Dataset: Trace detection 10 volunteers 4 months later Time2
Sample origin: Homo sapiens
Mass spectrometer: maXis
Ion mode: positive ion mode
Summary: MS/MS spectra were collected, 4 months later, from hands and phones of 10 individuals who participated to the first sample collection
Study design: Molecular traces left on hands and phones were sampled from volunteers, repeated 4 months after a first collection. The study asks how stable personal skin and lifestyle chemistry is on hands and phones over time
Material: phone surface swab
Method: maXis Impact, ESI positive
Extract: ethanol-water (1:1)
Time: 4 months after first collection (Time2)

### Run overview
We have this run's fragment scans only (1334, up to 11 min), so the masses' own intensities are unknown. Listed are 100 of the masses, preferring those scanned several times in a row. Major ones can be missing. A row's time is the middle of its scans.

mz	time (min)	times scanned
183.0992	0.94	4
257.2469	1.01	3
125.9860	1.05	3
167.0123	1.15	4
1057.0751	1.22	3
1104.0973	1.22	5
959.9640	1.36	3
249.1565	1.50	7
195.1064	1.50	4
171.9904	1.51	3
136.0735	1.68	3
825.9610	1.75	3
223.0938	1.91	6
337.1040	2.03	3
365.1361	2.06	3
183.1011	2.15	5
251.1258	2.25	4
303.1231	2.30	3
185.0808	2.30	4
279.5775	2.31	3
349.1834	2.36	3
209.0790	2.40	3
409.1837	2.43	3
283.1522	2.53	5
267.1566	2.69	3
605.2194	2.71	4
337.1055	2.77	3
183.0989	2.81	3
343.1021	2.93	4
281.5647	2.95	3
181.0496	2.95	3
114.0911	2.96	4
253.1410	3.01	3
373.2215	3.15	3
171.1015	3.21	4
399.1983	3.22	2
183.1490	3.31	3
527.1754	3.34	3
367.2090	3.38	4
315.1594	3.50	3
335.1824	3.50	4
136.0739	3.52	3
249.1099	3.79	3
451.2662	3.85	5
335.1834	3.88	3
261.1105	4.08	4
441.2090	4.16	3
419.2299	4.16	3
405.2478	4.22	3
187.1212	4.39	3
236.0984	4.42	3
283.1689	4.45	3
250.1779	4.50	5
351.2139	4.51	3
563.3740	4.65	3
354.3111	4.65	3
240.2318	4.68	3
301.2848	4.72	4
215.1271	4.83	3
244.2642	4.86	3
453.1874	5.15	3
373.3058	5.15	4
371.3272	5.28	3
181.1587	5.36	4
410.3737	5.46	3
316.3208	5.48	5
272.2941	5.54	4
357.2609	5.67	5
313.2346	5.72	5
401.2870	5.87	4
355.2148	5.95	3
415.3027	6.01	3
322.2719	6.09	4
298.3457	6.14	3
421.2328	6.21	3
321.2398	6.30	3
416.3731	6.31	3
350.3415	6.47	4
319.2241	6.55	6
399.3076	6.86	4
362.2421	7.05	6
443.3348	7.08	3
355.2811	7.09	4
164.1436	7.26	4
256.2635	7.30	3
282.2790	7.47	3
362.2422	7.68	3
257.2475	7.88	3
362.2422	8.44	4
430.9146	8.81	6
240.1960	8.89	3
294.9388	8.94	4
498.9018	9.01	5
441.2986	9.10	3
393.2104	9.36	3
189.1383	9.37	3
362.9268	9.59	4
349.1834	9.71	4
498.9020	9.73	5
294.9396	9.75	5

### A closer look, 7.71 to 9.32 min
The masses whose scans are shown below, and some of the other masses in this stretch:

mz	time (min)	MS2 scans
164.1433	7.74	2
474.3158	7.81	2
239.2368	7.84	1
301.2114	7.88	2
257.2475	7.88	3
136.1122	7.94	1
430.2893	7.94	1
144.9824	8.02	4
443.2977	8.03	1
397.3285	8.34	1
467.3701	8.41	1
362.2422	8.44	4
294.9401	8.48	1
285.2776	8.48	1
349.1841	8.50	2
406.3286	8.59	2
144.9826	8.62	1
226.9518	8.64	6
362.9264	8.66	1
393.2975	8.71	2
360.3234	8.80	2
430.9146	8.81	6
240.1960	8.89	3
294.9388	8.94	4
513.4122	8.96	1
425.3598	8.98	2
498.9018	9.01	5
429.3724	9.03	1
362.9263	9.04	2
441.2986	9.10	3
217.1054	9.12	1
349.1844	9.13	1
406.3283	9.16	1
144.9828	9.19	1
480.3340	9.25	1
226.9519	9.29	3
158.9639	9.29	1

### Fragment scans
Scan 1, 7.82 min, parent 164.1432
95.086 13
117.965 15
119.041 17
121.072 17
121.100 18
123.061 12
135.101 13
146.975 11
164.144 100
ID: Ion formula probably C11H18N+.

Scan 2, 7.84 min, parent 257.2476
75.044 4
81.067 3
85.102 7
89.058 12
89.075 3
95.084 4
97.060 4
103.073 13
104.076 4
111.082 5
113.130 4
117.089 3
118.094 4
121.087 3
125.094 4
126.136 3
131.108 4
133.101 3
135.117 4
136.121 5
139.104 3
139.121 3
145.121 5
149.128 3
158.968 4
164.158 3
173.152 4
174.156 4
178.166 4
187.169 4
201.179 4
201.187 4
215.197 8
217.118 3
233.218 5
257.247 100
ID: Ion formula C16H33O2+; adduct and structure open.

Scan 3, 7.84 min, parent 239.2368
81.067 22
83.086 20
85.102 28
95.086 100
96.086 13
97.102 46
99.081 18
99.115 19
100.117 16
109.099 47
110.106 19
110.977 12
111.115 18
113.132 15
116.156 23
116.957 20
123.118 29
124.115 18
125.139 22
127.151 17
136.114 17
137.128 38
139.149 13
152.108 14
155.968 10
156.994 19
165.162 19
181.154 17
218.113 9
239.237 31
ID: Ion formula probably C16H31O+. (p = 0.87).
Peak assignments:
- 83.086 C6H11+ loss of C10H20O
- 85.102 C6H13+ loss of C10H18O
- 95.086 C7H11+ loss of C9H20O
- 97.102 C7H13+ loss of C9H18O
- 99.081 C6H11O+ loss of C10H20
- 99.115 C7H15+ loss of C9H16O
- 109.099 C8H13+ loss of C8H18O
- 111.115 C8H15+ loss of C8H16O
- 113.132 C8H17+ loss of C8H14O
- 123.118 C9H15+ loss of C7H16O
- 139.149 C10H19+ loss of C6H12O
- 165.162 C12H21+ loss of C4H10O
- 239.237 C16H31O+ precursor

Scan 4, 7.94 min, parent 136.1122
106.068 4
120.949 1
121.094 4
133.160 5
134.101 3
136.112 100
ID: Ion formula probably C9H14N+.

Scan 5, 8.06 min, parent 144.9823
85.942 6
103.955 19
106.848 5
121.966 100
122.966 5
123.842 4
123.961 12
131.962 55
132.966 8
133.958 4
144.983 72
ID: Ion formula probably C5H2N2NaS+. This spectrum alone may not be enough to confirm it. Much of the strong signal is not assigned to this ion.

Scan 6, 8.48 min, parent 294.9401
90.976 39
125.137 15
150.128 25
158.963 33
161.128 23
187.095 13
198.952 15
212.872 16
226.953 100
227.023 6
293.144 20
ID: Reads as salt cluster ion. (p = 0.80)

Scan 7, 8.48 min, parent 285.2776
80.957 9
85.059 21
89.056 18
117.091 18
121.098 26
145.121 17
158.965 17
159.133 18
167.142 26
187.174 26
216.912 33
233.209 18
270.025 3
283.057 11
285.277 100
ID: Ion formula probably C18H37O2+. This scan alone may not settle the call. Much of the strong signal is not assigned to this ion.

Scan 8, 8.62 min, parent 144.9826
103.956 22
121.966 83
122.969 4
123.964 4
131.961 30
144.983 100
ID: Ion formula probably C5H2N2NaS+. This scan alone may not settle the call. Much of the strong signal is not assigned to this ion.

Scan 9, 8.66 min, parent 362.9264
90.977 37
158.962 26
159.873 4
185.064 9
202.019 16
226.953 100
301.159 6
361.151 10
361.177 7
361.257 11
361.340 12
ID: Reads as salt cluster ion. (p = 0.80)

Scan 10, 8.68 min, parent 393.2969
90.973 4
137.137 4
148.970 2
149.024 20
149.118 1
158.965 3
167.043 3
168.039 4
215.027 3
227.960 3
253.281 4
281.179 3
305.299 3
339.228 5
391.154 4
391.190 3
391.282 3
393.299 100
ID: Ion formula probably C22H42NaO4+. This scan alone may not settle the call.

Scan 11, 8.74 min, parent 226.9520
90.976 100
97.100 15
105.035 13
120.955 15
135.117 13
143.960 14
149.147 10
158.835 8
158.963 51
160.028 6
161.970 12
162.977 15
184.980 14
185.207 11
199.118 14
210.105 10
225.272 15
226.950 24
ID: Reads as salt cluster ion. This scan alone may not settle the call. (p = 0.94)

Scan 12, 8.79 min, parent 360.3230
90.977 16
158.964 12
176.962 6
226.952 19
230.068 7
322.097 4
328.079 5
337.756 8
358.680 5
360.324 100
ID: Ion formula C22H43NNaO+; adduct and structure open. Another ion of the same compound would help confirm this.

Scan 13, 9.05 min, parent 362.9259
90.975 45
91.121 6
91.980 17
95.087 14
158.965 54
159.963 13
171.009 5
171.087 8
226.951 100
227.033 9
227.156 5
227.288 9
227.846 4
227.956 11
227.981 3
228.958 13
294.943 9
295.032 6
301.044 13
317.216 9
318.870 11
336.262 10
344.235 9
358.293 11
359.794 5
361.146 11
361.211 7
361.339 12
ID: Reads as salt cluster ion. This scan alone may not settle the call. (p = 0.78)

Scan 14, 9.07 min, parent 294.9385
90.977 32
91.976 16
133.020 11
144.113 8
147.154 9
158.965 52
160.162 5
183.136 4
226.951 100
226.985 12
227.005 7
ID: Reads as salt cluster ion. (p = 0.80)

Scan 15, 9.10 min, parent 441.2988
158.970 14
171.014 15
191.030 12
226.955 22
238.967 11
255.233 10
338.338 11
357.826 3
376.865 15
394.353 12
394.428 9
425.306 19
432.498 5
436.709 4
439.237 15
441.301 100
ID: Ion formula probably C26H42NaO4+. Another ion of the same compound would help confirm this.

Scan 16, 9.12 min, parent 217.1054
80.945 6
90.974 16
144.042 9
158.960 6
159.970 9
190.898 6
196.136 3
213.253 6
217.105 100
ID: Reads as inorganic or metal-containing ion. This scan alone may not settle the call. (p = 0.70)

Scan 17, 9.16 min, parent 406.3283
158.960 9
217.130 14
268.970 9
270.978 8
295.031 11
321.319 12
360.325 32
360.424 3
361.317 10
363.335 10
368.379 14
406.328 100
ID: Ion formula probably C23H45NNaO3+. Another ion of the same compound would help confirm this.

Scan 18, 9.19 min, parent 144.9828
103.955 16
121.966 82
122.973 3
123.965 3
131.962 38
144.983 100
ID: Ion formula probably C5H2N2NaS+. This scan alone may not settle the call. Much of the strong signal is not assigned to this ion.

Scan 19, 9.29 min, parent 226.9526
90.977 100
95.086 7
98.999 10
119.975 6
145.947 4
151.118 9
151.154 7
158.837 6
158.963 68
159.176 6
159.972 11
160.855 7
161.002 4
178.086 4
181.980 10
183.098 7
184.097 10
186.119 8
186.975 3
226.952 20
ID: Reads as salt cluster ion. This scan alone may not settle the call. (p = 0.95)

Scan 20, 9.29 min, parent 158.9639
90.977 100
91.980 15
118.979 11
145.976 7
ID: Reads as salt cluster ion. This scan alone may not settle the call. (p = 0.93)

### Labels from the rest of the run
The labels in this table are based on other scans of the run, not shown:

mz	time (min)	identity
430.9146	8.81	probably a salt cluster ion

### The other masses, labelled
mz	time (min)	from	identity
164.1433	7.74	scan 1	tentatively C11H18N+
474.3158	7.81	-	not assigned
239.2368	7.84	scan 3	tentatively C16H31O+
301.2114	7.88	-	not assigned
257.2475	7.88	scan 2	probably C16H33O2+
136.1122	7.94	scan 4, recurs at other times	tentatively C9H14N+ (perhaps background, or a peak's tail)
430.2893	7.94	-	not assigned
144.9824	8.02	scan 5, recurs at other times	tentatively C5H2N2NaS+ (the spectrum may be mixed) (perhaps background, or a peak's tail)
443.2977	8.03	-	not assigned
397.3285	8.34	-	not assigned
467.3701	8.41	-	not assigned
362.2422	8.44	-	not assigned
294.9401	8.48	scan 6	probably a salt cluster ion
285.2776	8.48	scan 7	tentatively C18H37O2+ (the spectrum may be mixed)
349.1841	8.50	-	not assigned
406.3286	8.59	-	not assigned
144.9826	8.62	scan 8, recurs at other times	tentatively C5H2N2NaS+ (the spectrum may be mixed) (perhaps background, or a peak's tail)
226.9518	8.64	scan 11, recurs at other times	probably a salt cluster ion (perhaps background, or a peak's tail)
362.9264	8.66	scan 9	probably a salt cluster ion
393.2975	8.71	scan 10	tentatively C22H42NaO4+
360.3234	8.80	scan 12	probably C22H43NNaO+
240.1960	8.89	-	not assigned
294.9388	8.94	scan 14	probably a salt cluster ion
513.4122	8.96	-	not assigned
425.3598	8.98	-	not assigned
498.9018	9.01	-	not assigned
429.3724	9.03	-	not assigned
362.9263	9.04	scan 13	probably a salt cluster ion
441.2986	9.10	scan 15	tentatively C26H42NaO4+
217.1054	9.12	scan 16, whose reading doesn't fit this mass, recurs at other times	not assigned (perhaps background, or a peak's tail)
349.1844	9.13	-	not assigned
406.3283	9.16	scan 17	tentatively C23H45NNaO3+
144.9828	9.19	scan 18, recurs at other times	tentatively C5H2N2NaS+ (the spectrum may be mixed) (perhaps background, or a peak's tail)
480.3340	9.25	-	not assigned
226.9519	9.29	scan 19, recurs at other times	probably a salt cluster ion (perhaps background, or a peak's tail)
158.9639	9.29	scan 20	probably a salt cluster ion